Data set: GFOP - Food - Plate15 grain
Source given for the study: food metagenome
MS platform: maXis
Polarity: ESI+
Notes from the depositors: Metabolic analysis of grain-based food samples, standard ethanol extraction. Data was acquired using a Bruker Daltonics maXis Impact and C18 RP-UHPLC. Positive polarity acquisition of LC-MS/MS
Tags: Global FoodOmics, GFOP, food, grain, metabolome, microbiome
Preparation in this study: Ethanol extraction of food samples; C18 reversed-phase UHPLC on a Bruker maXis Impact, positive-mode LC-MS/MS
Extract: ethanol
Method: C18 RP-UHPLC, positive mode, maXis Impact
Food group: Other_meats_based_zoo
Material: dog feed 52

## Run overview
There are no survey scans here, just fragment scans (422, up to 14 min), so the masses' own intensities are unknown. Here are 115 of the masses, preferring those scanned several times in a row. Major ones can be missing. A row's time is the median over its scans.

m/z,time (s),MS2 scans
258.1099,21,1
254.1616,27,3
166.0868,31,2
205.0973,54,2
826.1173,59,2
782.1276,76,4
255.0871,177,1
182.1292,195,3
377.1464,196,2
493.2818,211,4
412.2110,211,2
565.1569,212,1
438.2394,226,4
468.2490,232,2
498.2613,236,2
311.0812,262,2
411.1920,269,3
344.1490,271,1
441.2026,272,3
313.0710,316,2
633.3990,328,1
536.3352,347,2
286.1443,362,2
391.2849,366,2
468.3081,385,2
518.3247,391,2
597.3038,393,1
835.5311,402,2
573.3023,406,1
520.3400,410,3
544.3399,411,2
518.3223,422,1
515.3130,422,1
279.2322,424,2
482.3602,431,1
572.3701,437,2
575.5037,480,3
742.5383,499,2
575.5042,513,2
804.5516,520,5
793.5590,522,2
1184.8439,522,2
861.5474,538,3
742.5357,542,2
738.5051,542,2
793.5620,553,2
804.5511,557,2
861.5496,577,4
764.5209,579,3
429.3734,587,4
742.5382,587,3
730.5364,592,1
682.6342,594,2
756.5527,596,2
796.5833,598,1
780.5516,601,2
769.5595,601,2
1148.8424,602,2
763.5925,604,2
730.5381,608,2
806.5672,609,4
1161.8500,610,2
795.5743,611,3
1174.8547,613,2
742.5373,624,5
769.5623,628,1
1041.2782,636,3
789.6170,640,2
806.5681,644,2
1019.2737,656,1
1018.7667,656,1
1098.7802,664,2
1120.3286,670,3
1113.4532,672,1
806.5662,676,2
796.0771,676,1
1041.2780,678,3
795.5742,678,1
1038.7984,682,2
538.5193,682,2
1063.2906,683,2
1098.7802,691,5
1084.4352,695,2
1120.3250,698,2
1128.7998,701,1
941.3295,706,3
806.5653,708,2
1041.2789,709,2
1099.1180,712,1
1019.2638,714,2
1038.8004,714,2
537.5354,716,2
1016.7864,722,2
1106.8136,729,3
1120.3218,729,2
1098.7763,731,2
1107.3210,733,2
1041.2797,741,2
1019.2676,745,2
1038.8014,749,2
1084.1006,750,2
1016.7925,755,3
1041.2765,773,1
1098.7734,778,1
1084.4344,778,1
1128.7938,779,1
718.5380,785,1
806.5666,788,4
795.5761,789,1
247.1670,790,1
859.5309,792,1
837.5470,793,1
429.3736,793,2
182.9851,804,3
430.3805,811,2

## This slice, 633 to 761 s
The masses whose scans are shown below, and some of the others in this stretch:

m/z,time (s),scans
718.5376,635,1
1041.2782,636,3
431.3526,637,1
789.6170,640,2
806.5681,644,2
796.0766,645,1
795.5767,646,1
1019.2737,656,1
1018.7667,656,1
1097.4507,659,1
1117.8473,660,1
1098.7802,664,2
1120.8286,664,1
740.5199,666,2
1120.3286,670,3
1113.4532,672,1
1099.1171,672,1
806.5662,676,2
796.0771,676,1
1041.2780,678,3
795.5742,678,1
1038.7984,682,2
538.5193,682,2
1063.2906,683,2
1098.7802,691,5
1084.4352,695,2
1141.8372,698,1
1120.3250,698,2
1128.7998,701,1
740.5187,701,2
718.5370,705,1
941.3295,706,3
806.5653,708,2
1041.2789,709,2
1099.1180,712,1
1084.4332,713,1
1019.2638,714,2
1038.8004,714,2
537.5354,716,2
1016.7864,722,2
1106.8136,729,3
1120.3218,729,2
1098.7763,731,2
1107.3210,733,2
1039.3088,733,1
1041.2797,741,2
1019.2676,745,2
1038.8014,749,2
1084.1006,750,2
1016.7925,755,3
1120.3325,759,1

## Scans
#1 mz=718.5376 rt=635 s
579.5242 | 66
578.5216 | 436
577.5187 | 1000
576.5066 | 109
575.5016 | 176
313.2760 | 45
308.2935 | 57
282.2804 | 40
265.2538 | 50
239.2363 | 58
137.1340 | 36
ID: Fragments are those of a phosphatidylethanolamine. Mass fits PE 34:1, C39H76NO8P, as [M+H]+.
Peak formulas, by exact mass:
  265.2538 C18H33O+
  282.2804 C18H36NO+
  577.5187 C37H69O4+

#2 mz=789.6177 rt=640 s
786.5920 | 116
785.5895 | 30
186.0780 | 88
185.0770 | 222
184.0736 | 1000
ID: A weak lead: PC 36:1, C44H86NO8P, [M+H]+. What was isolated is the M+1 isotope of that ion.

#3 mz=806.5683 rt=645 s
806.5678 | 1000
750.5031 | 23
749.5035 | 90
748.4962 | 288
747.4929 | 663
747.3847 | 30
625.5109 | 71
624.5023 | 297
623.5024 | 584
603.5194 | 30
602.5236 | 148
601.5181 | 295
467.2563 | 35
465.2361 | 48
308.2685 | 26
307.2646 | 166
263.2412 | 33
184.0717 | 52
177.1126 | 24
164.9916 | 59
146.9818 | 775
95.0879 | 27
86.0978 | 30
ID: Tentative composition C44H82NNaO8P+. Class: Glycerophospholipids.
Peak formulas, by exact mass:
  146.9818 C2H5NaO4P+
  307.2646 C20H35O2+
  747.4929 C41H73NaO8P+
  806.5678 C44H82NNaO8P+ precursor

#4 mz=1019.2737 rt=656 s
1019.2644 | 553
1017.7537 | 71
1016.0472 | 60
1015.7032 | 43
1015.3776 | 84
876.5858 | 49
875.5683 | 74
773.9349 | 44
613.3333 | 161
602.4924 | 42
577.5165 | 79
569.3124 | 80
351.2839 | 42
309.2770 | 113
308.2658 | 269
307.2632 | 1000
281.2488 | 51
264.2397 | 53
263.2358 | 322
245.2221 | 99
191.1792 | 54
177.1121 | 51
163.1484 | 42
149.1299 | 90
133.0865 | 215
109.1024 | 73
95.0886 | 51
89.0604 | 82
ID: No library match. Formula: undetermined. Small ions: 133.0865 C6H13O3+, 89.0604 C4H9O2+. Possible markers: 133.0865 (polyethylene glycol unit).

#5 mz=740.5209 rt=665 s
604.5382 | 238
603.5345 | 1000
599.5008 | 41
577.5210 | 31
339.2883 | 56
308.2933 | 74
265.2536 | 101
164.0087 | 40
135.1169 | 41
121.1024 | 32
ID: Tentative composition C41H75NO8P+. This scan alone may not settle the call.
Peak formulas, by exact mass:
  135.1169 C10H15+
  265.2536 C18H33O+
  603.5345 C39H71O4+

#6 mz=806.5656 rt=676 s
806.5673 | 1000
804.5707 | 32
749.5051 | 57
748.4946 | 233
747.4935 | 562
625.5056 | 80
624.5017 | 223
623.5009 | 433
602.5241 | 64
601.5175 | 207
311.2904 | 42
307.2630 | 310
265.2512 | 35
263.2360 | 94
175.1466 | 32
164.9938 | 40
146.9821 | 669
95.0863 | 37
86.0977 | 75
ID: Tentative composition C44H82NNaO8P+. Class: Glycerophospholipids.
Peak formulas, by exact mass:
  95.0863 C7H11+
  146.9821 C2H5NaO4P+
  263.2360 C16H32NaO+
  265.2512 C16H34NaO+
  307.2630 C20H35O2+
  601.5175 C37H70NaO4+
  747.4935 C41H73NaO8P+
  806.5673 C44H82NNaO8P+ precursor

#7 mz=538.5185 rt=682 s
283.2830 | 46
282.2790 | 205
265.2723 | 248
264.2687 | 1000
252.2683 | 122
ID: Fragments are those of a ceramide. Mass fits Cer 18:1;O2/16:0, C34H67NO3, as [M+H]+. Double-bond positions are not determined.
Peak formulas, by exact mass:
  252.2683 C17H34N+
  264.2687 C18H34N+
  282.2790 C18H36NO+

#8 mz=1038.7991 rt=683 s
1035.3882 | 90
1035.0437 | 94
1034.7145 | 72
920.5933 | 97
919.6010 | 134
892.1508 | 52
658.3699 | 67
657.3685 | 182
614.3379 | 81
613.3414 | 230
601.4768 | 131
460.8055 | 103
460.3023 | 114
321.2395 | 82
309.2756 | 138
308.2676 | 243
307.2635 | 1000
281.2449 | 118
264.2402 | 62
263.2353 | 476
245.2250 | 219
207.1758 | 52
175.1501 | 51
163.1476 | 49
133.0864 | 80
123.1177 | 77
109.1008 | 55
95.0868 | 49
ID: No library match. Formula: undetermined. Small ions: 133.0864 C6H13O3+, 123.1177 C9H15+, 109.1008 C8H13+.

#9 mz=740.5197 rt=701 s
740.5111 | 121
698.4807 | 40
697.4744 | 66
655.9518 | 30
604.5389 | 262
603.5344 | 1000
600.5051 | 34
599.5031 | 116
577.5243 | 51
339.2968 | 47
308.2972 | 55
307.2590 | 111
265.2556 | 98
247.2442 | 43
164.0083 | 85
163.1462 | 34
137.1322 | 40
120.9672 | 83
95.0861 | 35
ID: The ion is C41H75NO8P+. Class: Glycerophospholipids. This scan alone may not settle the call.
Peak formulas, by exact mass:
  137.1322 C10H17+
  599.5031 C39H67O4+
  603.5344 C39H71O4+

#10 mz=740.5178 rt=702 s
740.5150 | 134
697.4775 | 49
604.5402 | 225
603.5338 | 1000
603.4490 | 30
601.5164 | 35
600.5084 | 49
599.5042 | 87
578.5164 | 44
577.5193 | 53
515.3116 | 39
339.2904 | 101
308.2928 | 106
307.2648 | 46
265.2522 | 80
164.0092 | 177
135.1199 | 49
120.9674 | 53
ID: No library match. Formula: undetermined.

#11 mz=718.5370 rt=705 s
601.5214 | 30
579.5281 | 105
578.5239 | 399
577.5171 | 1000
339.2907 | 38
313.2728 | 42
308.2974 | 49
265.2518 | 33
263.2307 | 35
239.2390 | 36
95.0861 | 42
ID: PE 34:1, C39H76NO8P, [M+H]+; phosphatidylethanolamine by its class-specific fragments.
Peak formulas, by exact mass:
  95.0861 C7H11+

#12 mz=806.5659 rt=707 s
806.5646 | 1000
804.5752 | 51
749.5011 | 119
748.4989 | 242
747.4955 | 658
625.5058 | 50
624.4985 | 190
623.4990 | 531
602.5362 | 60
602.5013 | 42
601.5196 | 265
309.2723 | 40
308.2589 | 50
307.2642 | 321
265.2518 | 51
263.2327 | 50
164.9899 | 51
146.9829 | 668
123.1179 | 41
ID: Tentative composition C44H82NNaO8P+. Class: Glycerophospholipids.
Peak formulas, by exact mass:
  123.1179 C9H15+
  146.9829 C2H5NaO4P+
  265.2518 C16H34NaO+
  307.2642 C20H35O2+
  308.2589 C19H34NO2+
  747.4955 C41H73NaO8P+
  806.5646 C44H82NNaO8P+ precursor

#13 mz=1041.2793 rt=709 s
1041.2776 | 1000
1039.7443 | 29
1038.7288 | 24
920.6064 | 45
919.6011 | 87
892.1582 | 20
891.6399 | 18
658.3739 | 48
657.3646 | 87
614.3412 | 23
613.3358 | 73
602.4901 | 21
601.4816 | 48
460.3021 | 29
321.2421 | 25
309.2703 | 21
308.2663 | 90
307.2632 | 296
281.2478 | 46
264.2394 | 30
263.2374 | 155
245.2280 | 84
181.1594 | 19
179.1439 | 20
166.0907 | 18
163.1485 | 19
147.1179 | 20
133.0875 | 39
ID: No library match. Formula: undetermined. Small ions: 163.1485 C12H19+.

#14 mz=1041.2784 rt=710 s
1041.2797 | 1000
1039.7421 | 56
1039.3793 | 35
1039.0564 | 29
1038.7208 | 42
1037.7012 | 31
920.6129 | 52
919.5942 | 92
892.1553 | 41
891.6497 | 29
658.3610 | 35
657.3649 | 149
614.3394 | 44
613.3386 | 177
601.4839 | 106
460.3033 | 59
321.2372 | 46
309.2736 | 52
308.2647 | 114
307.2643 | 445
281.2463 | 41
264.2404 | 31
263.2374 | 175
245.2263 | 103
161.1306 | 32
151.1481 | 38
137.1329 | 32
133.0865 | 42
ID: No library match. Formula: undetermined. Small ions: 151.1481 C11H19+, 137.1329 C10H17+, 133.0865 C6H13O3+.

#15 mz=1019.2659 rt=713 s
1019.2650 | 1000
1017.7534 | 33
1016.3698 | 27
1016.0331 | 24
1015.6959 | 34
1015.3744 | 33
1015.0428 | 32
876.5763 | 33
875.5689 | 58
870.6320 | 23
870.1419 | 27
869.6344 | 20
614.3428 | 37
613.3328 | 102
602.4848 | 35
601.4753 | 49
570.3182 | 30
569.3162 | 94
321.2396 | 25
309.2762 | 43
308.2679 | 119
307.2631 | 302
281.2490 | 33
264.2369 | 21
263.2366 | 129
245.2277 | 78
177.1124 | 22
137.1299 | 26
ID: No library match. Formula: undetermined.

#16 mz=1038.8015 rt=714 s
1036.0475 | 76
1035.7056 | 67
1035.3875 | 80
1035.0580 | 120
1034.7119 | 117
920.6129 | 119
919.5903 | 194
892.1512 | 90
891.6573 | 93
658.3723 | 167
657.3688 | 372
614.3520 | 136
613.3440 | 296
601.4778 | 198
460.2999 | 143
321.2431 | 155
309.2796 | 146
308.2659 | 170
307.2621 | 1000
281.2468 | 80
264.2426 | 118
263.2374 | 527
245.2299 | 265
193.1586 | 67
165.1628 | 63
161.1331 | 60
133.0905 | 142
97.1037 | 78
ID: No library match. Formula: undetermined. Small ions: 161.1331 C12H17+.

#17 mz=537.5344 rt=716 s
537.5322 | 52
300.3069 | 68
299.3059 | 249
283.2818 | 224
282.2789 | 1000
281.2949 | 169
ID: [M+H]+ of C34H68N2O2; a weak lead is N-[2-(hexadecanoylamino)ethyl]hexadecanamide, CCCCCCCCCCCCCCCC(=O)NCCNC(=O)CCCCCCCCCCCCCCC or something close to it. Class: Fatty Acyls.
Peak formulas, by exact mass:
  281.2949 C18H37N2+
  282.2789 C18H36NO+
  299.3059 C18H39N2O+
  537.5322 C34H69N2O2+ precursor

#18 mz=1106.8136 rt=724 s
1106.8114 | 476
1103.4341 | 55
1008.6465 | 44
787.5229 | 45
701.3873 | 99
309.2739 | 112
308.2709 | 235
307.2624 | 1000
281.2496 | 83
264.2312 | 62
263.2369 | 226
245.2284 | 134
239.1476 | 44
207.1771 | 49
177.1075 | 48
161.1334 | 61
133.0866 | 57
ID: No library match. Formula: undetermined. Small ions: 161.1334 C12H17+, 133.0866 C6H13O3+.

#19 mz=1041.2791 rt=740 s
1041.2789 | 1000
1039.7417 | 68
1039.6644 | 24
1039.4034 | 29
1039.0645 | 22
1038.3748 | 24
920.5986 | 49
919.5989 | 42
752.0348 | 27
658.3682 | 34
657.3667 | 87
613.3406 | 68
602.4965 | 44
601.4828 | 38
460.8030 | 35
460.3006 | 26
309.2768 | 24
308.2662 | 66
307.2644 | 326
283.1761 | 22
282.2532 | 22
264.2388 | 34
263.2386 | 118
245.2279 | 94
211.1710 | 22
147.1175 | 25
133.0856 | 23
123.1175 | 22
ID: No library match. Formula: undetermined. Small ions: 147.1175 C11H15+, 123.1175 C9H15+.

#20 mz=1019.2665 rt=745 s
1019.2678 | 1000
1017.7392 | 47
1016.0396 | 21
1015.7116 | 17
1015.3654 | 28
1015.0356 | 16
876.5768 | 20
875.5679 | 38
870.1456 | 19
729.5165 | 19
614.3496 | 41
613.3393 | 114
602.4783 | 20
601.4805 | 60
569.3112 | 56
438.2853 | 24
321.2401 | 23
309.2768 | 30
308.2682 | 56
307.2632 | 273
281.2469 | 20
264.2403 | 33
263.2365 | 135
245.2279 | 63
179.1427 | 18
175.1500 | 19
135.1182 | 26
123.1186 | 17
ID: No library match. Formula: undetermined.

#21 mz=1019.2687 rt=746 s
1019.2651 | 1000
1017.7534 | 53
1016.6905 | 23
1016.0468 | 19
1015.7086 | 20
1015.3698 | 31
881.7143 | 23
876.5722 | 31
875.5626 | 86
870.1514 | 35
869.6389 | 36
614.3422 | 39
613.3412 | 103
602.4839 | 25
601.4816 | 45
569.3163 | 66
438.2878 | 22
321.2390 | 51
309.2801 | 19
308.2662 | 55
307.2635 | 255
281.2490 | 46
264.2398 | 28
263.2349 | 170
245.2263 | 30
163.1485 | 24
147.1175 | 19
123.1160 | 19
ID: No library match. Formula: undetermined. Small ions: 163.1485 C12H19+, 147.1175 C11H15+.

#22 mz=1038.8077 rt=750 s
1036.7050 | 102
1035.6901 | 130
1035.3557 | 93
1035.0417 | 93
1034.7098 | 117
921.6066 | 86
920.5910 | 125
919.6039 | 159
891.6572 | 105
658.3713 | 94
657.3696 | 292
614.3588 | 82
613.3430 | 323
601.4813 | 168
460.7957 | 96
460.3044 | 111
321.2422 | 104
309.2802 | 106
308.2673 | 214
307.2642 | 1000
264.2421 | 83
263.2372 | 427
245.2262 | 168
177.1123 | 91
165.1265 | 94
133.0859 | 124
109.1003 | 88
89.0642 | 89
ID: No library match. Formula: undetermined. Small ions: 133.0859 C6H13O3+.

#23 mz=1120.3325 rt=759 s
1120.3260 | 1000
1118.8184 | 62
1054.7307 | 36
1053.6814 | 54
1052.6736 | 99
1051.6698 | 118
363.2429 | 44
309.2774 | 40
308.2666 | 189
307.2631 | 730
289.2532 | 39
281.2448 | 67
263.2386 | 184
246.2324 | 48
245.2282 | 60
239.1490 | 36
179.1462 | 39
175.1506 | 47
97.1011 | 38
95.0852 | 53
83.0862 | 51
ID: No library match. Formula: undetermined. Small ions: 97.1011 C7H13+, 95.0852 C7H11+, 83.0862 C6H11+.

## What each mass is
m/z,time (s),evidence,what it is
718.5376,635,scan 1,"PE 34:1, C39H76NO8P [M+H]+"
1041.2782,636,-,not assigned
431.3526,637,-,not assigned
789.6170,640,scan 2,perhaps an isotope peak of C44H87NO8P+
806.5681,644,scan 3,tentatively C44H82NNaO8P+
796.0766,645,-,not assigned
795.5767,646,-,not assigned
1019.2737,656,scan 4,not assigned
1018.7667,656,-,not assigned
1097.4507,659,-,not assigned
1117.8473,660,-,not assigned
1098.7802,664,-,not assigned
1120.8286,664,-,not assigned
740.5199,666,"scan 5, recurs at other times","tentatively C41H75NO8P+ (perhaps background, or a peak's tail)"
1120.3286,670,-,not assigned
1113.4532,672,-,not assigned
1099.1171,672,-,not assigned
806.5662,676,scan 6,tentatively C44H82NNaO8P+
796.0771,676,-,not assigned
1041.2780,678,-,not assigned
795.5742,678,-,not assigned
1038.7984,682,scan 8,not assigned
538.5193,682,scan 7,"Cer 18:1;O2/16:0, C34H67NO3 [M+H]+"
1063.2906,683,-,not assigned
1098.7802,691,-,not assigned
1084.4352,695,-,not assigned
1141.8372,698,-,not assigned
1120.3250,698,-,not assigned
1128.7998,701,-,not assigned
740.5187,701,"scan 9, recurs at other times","probably C41H75NO8P+ (perhaps background, or a peak's tail)"
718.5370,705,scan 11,"PE 34:1, C39H76NO8P [M+H]+"
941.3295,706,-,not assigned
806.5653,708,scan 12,tentatively C44H82NNaO8P+
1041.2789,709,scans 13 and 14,not assigned
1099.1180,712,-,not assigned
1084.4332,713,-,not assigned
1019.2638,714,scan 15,not assigned
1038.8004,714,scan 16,not assigned
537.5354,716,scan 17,"tentatively N-[2-(hexadecanoylamino)ethyl]hexadecanamide or an isomer, C34H68N2O2 [M+H]+, usually a lab contaminant"
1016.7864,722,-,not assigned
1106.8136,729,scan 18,not assigned
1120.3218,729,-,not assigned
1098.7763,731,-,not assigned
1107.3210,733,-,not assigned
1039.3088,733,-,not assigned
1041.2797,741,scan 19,not assigned
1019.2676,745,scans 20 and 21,not assigned
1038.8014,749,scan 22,not assigned
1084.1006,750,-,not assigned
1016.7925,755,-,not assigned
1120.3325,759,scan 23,not assigned